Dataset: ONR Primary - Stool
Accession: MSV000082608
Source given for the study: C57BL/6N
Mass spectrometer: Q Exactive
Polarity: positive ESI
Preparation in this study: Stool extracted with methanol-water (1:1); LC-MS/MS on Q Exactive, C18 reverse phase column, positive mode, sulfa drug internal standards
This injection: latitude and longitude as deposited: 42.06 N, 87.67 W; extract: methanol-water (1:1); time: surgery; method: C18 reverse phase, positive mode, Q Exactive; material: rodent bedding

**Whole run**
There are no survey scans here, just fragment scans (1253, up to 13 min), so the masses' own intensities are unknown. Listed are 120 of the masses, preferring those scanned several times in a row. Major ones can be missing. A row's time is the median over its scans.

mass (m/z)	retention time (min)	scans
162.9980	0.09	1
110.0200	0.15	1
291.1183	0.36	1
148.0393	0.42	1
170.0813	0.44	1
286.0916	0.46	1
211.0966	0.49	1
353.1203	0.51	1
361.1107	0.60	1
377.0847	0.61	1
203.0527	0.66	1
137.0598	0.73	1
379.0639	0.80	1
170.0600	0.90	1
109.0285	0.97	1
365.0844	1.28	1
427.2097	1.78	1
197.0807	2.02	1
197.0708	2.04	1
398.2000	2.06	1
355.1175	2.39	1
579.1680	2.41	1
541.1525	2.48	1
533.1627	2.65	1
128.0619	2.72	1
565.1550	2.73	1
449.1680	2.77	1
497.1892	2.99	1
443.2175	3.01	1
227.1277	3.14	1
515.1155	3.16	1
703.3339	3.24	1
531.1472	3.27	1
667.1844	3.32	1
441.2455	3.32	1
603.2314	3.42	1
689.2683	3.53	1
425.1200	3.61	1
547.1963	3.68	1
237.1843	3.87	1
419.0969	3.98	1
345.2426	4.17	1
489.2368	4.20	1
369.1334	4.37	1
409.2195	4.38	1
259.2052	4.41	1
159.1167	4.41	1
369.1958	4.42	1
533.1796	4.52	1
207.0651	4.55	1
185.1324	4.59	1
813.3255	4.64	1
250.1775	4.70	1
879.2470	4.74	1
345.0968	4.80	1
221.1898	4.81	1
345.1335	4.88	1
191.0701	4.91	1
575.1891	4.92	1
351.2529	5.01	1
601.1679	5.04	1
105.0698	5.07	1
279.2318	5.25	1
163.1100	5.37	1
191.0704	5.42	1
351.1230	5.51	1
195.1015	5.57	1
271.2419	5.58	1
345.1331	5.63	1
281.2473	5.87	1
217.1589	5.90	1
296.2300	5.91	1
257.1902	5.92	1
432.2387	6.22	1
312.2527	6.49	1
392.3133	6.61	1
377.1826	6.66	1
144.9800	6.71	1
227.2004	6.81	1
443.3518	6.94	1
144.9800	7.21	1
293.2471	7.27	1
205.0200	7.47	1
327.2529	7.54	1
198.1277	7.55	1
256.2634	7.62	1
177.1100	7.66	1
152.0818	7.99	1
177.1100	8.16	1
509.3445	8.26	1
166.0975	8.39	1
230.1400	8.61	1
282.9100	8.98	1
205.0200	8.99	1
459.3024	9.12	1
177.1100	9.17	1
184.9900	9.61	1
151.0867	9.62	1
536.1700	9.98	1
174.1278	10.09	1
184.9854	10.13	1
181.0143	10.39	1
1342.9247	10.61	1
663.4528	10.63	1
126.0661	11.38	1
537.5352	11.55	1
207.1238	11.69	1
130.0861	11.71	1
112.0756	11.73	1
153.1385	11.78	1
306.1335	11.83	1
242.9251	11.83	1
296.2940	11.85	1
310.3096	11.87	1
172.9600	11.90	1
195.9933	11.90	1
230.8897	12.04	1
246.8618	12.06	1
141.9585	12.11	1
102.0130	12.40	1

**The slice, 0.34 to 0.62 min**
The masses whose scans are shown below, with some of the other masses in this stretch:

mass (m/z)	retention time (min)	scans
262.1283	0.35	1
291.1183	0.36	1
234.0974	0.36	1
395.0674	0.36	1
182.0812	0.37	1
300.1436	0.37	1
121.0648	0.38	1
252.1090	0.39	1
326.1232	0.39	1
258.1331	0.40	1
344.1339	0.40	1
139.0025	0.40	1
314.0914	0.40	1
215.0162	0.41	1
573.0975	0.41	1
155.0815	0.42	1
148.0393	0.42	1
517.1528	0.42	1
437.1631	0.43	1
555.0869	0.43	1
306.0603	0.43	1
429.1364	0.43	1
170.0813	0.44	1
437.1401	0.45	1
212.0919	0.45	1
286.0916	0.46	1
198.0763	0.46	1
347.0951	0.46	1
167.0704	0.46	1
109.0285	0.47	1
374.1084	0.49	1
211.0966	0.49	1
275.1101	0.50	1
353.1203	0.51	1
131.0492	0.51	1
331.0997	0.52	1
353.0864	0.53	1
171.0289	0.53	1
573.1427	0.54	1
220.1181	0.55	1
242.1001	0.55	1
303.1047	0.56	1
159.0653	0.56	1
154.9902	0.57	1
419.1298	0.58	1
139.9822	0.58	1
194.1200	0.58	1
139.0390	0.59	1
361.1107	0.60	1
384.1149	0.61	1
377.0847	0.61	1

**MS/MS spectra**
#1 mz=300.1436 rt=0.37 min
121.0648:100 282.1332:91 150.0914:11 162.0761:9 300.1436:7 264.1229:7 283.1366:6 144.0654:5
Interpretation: Ion C14H22NO6+, likely [M+H]+ of C14H21NO6; structure open. Estimated probability 1.00.
Candidates for C14H21NO6 [M+H]+, with the chance of each: Oc1ccc(CCNCC2(O)OCC(O)C(O)C2O)cc1 (in silico) 0.06; OCC1OC(O)(CNCCc2ccc(O)cc2)C(O)C1O (in silico) 0.05; other 0.89
Peak formulas, by exact mass: 121.0648 C8H9O+; 144.0654 C6H10NO3+; 150.0914 C9H12NO+; 162.0761 C6H12NO4+; 264.1229 C14H18NO4+ (2 H2O lost); 282.1332 C14H20NO5+ (H2O lost); 300.1436 C14H22NO6+ precursor

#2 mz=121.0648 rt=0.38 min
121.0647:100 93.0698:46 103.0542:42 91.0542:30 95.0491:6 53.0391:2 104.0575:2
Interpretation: Ion formula C8H9O+; adduct and structure open. Estimated probability 1.00.
Peak formulas, by exact mass: 53.0391 C4H5+ (C4H4O lost); 91.0542 C7H7+ (CH2O lost); 93.0698 C7H9+ (CO lost); 95.0491 C6H7O+ (C2H2 lost); 103.0542 C8H7+ (H2O lost); 121.0647 C8H9O+ precursor

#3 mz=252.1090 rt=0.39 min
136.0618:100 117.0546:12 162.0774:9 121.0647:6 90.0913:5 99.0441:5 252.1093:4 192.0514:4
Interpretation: Level 2: Deoxyadenosine | C10H13N5O3 | [M+H]+ | Nc1ncnc2c1ncn2C1CC(O)C(CO)O1.
Peak formulas, by exact mass: 99.0441 C5H7O2+; 117.0546 C5H9O3+ (*C1CC(O)C(CO)O1); 136.0618 C5H6N5+ protonated adenine; 252.1093 C10H14N5O3+ precursor

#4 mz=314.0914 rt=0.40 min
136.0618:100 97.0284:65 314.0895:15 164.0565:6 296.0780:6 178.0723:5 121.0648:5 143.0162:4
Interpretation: C11H15N5O4S, [M+H]+: 5'-Deoxy-5'-(methylsulfinyl)adenosine or an isomer (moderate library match). CS(=O)CC1OC(n2cnc3c(N)ncnc32)C(O)C1O.
Peak formulas, by exact mass: 97.0284 C5H5O2+; 136.0618 C5H6N5+; 143.0162 C6H7O2S+; 164.0565 C6H6N5O+; 178.0723 C7H8N5O+; 314.0895 C11H16N5O4S+ precursor

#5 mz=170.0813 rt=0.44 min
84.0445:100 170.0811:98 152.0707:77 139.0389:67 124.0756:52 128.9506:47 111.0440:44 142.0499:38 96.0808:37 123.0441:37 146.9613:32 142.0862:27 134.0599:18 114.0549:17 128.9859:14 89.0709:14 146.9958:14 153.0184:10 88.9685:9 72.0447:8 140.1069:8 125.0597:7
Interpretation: Ion formula C8H12NO3+; adduct and structure open. Estimated probability 0.95.
Peak formulas, by exact mass: 72.0447 C3H6NO+ (C5H6O2 lost); 84.0445 C4H6NO+ (C4H6O2 lost); 96.0808 C6H10N+ (C2H2O3 lost); 111.0440 C6H7O2+ (C2H5NO lost); 114.0549 C5H8NO2+ (C3H4O lost); 123.0441 C7H7O2+ (CH5NO lost); 124.0756 C7H10NO+ (CH2O2 lost); 125.0597 C7H9O2+ (CH3NO lost); 134.0599 C8H8NO+ (2 H2O lost); 139.0389 C7H7O3+ (CH5N lost); 142.0499 C6H8NO3+ (C2H4 lost); 142.0862 C7H12NO2+ (CO lost); 152.0707 C8H10NO2+ (H2O lost); 170.0811 C8H12NO3+ precursor

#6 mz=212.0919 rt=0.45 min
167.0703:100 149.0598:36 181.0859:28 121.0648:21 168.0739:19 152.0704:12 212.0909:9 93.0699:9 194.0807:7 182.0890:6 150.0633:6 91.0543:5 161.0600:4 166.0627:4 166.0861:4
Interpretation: Ion C10H14NO4+, likely [M+H]+ of C10H13NO4; structure open. Estimated probability 0.85.
Candidates for C10H13NO4 [M+H]+, with the chance of each: COc1cc(CCN=O)cc(OC)c1O (in silico) 0.20; other 0.80
Peak formulas, by exact mass: 91.0543 C7H7+; 93.0699 C7H9+; 121.0648 C8H9O+ (C2H5NO3 lost); 149.0598 C9H9O2+ (CH5NO2 lost); 152.0704 C8H10NO2+ (C2H4O2 lost); 166.0861 C9H12NO2+ (CH2O2 lost); 167.0703 C9H11O3+ (CH3NO lost); 194.0807 C10H12NO3+ (H2O lost); 212.0909 C10H14NO4+ precursor

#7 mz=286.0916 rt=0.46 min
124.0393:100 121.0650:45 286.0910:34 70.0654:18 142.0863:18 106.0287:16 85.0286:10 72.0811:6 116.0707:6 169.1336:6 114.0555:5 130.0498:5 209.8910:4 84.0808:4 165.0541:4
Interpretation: Ion formula C12H16NO7+; adduct and structure open. Estimated probability 1.00.
Peak formulas, by exact mass: 70.0654 C4H8N+; 72.0811 C4H10N+; 84.0808 C5H10N+; 85.0286 C4H5O2+; 106.0287 C6H4NO+; 114.0555 C5H8NO2+; 116.0707 C5H10NO2+; 121.0650 C8H9O+; 124.0393 C6H6NO2+; 130.0498 C5H8NO3+; 142.0863 C7H12NO2+; 165.0541 C9H9O3+; 286.0910 C12H16NO7+ precursor

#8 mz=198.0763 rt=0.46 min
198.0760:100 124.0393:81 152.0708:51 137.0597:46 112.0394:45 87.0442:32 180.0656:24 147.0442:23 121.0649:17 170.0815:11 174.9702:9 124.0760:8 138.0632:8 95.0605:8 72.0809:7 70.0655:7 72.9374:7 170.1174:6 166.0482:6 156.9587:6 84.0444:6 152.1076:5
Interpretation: Ion formula C9H12NO4+; adduct and structure open. Possibly formed in the source. Estimated probability 1.00.
Peak formulas, by exact mass: 70.0655 C4H8N+; 84.0444 C4H6NO+; 87.0442 C4H7O2+; 112.0394 C5H6NO2+ (C4H6O2 lost); 121.0649 C8H9O+ (CH3NO3 lost); 124.0393 C6H6NO2+ (C3H6O2 lost); 124.0760 C7H10NO+ (C2H2O3 lost); 137.0597 C8H9O2+ (CH3NO2 lost); 152.0708 C8H10NO2+ (CH2O2 lost); 170.0815 C8H12NO3+ (CO lost); 180.0656 C9H10NO3+ (H2O lost); 198.0760 C9H12NO4+ precursor

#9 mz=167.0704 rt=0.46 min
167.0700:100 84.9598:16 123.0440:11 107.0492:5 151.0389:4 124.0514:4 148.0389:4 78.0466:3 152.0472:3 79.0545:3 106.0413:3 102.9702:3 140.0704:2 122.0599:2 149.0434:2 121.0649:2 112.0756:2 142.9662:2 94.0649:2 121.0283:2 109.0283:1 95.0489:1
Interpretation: Ion formula C9H11O3+; adduct and structure open. Possibly formed in the source. Estimated probability 0.99.
Peak formulas, by exact mass: 78.0466 C6H6+•; 79.0545 C6H7+ (C3H4O3 lost); 95.0489 C6H7O+ (C3H4O2 lost); 106.0413 C7H6O+•; 107.0492 C7H7O+ (C2H4O2 lost); 109.0283 C6H5O2+ (C3H6O lost); 121.0283 C7H5O2+ (C2H6O lost); 121.0649 C8H9O+ (CH2O2 lost); 123.0440 C7H7O2+ (C2H4O lost); 124.0514 C7H8O2+•; 151.0389 C8H7O3+ (CH4 lost); 152.0472 C8H8O3+•; 167.0700 C9H11O3+ precursor

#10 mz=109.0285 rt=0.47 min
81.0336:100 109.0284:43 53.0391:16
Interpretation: Ion formula C6H5O2+; adduct and structure open. Estimated probability 1.00.
Peak formulas, by exact mass: 53.0391 C4H5+ (C2O2 lost); 81.0336 C5H5O+ (CO lost); 109.0284 C6H5O2+ precursor

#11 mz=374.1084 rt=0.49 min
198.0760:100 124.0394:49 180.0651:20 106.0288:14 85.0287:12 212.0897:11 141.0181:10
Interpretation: Ion formula C15H20NO10+; adduct and structure open. Estimated probability 1.00. Class: Organooxygen compounds.
Peak formulas, by exact mass: 85.0287 C4H5O2+; 106.0288 C6H4NO+; 124.0394 C6H6NO2+; 141.0181 C6H5O4+; 180.0651 C9H10NO3+; 198.0760 C9H12NO4+

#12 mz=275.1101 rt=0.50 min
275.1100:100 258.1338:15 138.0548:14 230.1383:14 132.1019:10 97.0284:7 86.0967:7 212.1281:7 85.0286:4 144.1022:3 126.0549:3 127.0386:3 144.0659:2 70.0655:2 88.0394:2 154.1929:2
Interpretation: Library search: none. No formula scored well. Small ions: 144.1022 C7H14NO2+, 144.0659 C6H10NO3+, 138.0548 C7H8NO2+, 132.1019 C6H14NO2+, 126.0549 C6H8NO2+, 97.0284 C5H5O2+, 88.0394 C3H6NO2+, 86.0967 C5H12N+, 85.0286 C4H5O2+, 70.0655 C4H8N+.

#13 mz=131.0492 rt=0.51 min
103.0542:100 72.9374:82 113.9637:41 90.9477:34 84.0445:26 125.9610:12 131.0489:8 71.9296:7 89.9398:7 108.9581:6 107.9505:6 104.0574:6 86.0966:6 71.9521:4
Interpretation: Ion formula C9H7O+; adduct and structure open. Some main peaks are unassigned, so the spectrum may be mixed.

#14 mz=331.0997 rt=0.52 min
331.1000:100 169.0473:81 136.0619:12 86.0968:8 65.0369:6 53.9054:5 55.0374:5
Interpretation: Ion formula probably C12H20NaO9+. Estimated probability 0.65.
Peak formulas, by exact mass: 169.0473 C6H10NaO4+; 331.1000 C12H20NaO9+ precursor

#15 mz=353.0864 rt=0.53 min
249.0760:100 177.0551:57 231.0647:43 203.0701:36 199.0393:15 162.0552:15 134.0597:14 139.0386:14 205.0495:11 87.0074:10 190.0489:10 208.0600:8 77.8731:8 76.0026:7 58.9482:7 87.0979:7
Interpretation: Ion formula C16H17O9+; adduct and structure open. Estimated probability 0.93.
Peak formulas, by exact mass: 87.0074 C3H3O3+; 139.0386 C7H7O3+; 177.0551 C10H9O3+; 199.0393 C12H7O3+; 203.0701 C12H11O3+; 205.0495 C11H9O4+; 231.0647 C13H11O4+; 249.0760 C13H13O5+

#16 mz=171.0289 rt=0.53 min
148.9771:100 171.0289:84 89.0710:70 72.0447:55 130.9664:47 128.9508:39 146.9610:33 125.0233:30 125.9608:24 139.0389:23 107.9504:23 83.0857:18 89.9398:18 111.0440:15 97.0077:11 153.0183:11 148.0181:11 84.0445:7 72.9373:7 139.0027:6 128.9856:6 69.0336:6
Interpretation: Ion formula probably C7H7O5+. Some main peaks are unassigned, so the spectrum may be mixed.

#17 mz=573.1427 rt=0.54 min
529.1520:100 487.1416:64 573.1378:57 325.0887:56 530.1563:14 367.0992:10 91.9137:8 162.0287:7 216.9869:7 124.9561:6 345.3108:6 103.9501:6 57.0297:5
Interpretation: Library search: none. No formula scored well. Mass differences fit CO2 to 529.1520, C3H2O3 to 487.1416.

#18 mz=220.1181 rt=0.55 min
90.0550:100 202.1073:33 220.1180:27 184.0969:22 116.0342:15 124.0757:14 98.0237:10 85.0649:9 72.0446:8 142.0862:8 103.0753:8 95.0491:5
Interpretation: Putatively pantothenic acid (C9H17NO5, [M+H]+): CC(C)(CO)C(O)C(=O)NCCC(=O)O.
Peak formulas, by exact mass: 72.0446 C3H6NO+; 85.0649 C5H9O+; 90.0550 C3H8NO2+; 95.0491 C6H7O+; 98.0237 C4H4NO2+; 103.0753 C5H11O2+ (*C(O)C(C)(C)CO); 116.0342 C4H6NO3+ (*C(=O)NCCC(=O)O); 124.0757 C7H10NO+; 142.0862 C7H12NO2+ (C2H6O3 lost); 184.0969 C9H14NO3+ (2 H2O lost); 202.1073 C9H16NO4+ (H2O lost); 220.1180 C9H18NO5+ precursor

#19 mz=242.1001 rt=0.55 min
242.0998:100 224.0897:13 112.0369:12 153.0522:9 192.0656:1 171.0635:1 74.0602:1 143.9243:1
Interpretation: Appears at about the same time as scan 18, and the two masses fit one molecule, C9H17NO5, as [M+H]+ there and [M+Na]+ here. [M+Na]+ of C9H17NO5, probably pantothenic acid, CC(C)(CO)C(O)C(=O)NCCC(=O)O. Estimated probability 0.85.
Candidates for C9H17NO5 [M+Na]+, with the chance of each: pantothenic acid, CC(C)(CO)C(O)C(=O)NCCC(=O)O 0.85; other 0.15
Peak formulas, by exact mass: 74.0602 C3H8NO+; 112.0369 C3H7NNaO2+; 153.0522 C6H10NaO3+ (C3H7NO2 lost); 171.0635 C6H12NaO4+ (C3H5NO lost); 224.0897 C9H15NNaO4+ (H2O lost); 242.0998 C9H17NNaO5+ precursor

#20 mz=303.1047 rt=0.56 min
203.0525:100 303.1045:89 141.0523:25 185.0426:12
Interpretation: Ion C11H20NaO8+, likely [M+Na]+ of C11H20O8; structure open. Estimated probability 0.98.
Peak formulas, by exact mass: 141.0523 C5H10NaO3+; 185.0426 C6H10NaO5+; 203.0525 C6H12NaO6+; 303.1045 C11H20NaO8+ precursor

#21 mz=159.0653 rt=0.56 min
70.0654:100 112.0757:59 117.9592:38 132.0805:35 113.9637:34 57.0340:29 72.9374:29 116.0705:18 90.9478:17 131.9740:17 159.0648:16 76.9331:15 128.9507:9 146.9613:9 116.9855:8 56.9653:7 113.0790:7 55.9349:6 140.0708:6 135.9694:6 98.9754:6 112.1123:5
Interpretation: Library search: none. No formula scored well. Small ions: 57.0340 C3H5O+.

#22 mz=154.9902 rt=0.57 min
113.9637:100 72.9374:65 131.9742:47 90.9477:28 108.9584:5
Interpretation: Reads as inorganic or metal-containing ion. Estimated probability 0.80.

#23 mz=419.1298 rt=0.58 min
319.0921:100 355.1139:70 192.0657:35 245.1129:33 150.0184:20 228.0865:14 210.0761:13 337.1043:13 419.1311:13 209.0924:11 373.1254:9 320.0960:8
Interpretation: Ion C16H23N2O11+, likely [M+H]+ of C16H22N2O11; structure open. Estimated probability 0.72.
Peak formulas, by exact mass: 150.0184 C7H4NO3+; 192.0657 C10H10NO3+; 209.0924 C10H13N2O3+; 210.0761 C10H12NO4+; 228.0865 C10H14NO5+; 245.1129 C10H17N2O5+; 319.0921 C15H15N2O6+; 355.1139 C15H19N2O8+ (CH2O2 + H2O lost); 419.1311 C16H23N2O11+ precursor

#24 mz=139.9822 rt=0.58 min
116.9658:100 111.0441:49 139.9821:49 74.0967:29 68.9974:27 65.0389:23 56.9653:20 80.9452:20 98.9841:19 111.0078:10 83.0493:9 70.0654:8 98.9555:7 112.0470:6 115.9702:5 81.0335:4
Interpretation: Reads as inorganic or metal-containing ion. This scan alone may not settle the call. Estimated probability 0.78.

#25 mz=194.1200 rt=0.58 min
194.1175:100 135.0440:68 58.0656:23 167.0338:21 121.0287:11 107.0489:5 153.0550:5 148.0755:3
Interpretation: Ion C11H16NO2+, likely [M+H]+ of C11H15NO2; structure open. Estimated probability 0.82.
Candidates for C11H15NO2 [M+H]+, with the chance of each: Butyl 4-aminobenzoate, CCCCOC(=O)c1ccc(N)cc1 0.19; pentyl pyridine-4-carboxylate, CCCCCOC(=O)c1ccncc1 0.04; other 0.77
Peak formulas, by exact mass: 58.0656 C3H8N+; 107.0489 C7H7O+ (C4H9NO lost); 121.0287 C7H5O2+ (C4H11N lost); 135.0440 C8H7O2+ (C3H9N lost); 148.0755 C9H10NO+ (C2H6O lost); 194.1175 C11H16NO2+ precursor

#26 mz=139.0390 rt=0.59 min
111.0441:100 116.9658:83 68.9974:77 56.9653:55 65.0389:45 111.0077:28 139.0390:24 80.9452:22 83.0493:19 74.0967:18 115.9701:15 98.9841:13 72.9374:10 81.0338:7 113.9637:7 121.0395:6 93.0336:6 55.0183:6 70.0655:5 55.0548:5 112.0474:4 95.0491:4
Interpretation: Ion formula C7H7O3+; adduct and structure open. Estimated probability 0.98.
Candidates for C7H6O3 [M+H]+, with the chance of each: 3,6-dihydroxycyclohepta-2,4,6-trien-1-one, O=c1cc(O)ccc(O)c1 0.18; O=c1ccc(O)ccc1O (in silico) 0.05; other 0.77
Peak formulas, by exact mass: 55.0183 C3H3O+ (C4H4O2 lost); 55.0548 C4H7+ (C3O3 lost); 65.0389 C5H5+ (C2H2O3 lost); 68.9974 C3HO2+ (C4H6O lost); 81.0338 C5H5O+ (C2H2O2 lost); 83.0493 C5H7O+ (C2O2 lost); 93.0336 C6H5O+ (CH2O2 lost); 95.0491 C6H7O+ (CO2 lost); 111.0077 C5H3O3+ (C2H4 lost); 111.0441 C6H7O2+ (CO lost); 139.0390 C7H7O3+ precursor

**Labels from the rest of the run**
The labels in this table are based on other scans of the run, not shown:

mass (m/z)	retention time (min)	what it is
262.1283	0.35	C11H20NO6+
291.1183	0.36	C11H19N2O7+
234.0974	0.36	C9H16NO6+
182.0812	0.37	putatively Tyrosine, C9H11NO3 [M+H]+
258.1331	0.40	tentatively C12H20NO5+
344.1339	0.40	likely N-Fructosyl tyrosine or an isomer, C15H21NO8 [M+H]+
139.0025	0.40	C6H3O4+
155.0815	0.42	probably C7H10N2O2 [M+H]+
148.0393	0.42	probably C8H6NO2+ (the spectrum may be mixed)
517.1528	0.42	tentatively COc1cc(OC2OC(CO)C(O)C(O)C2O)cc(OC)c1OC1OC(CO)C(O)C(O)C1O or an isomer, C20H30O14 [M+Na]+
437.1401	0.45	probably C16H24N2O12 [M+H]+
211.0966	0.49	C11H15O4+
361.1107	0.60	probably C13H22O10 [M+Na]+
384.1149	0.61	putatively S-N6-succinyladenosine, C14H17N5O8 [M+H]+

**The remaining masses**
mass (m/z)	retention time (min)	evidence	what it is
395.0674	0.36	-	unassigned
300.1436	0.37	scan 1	probably C14H21NO6 [M+H]+
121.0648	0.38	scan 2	C8H9O+
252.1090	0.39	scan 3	putatively Deoxyadenosine, C10H13N5O3 [M+H]+
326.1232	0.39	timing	probably [M+H-H2O]+ of the molecule that gives 344.1339 (likely N-Fructosyl tyrosine or an isomer)
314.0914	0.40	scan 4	tentatively 5'-Deoxy-5'-(methylsulfinyl)adenosine or an isomer, C11H15N5O4S [M+H]+
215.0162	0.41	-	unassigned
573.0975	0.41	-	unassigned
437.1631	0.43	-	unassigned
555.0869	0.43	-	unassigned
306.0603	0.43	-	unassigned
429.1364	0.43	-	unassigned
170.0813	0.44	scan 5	C8H12NO3+
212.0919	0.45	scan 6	probably C10H13NO4 [M+H]+
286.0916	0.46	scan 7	C12H16NO7+
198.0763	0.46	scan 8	C9H12NO4+
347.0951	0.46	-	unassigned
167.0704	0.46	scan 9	C9H11O3+
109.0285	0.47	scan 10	C6H5O2+
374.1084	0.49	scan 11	C15H20NO10+
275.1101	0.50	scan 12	unassigned
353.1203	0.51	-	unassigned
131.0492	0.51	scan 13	probably C9H7O+ (the spectrum may be mixed)
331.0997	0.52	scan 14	tentatively C12H20NaO9+
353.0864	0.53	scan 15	C16H17O9+
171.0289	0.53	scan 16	tentatively C7H7O5+ (the spectrum may be mixed)
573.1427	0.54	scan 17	unassigned
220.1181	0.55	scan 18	putatively pantothenic acid, C9H17NO5 [M+H]+
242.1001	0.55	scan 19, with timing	probably [M+Na]+ of the molecule that gives 220.1181 (putatively pantothenic acid)
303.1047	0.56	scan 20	probably C11H20O8 [M+Na]+
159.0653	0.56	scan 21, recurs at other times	unassigned (perhaps background, or a peak's tail)
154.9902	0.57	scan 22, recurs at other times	probably an inorganic or metal-containing ion (perhaps background, or a peak's tail)
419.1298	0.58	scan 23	probably C16H22N2O11 [M+H]+
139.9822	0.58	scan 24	probably an inorganic or metal-containing ion
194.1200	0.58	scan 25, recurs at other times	probably C11H15NO2 [M+H]+ (perhaps background, or a peak's tail)
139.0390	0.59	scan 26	C7H7O3+
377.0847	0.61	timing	probably [M+K]+ of the molecule that gives 361.1107 (C13H22O10)

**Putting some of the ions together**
- At 0.40 min, 2 masses probably come from one molecule, likely N-Fructosyl tyrosine or an isomer (C15H21NO8): 344.1339 [M+H]+ and 326.1232 [M+H-H2O]+.
- At 0.55 min, 2 masses probably come from one molecule, putatively pantothenic acid (C9H17NO5): 220.1181 [M+H]+ and 242.1001 [M+Na]+.
- At 0.60 min, 2 masses probably come from one molecule, C13H22O10: 361.1107 [M+Na]+ and 377.0847 [M+K]+.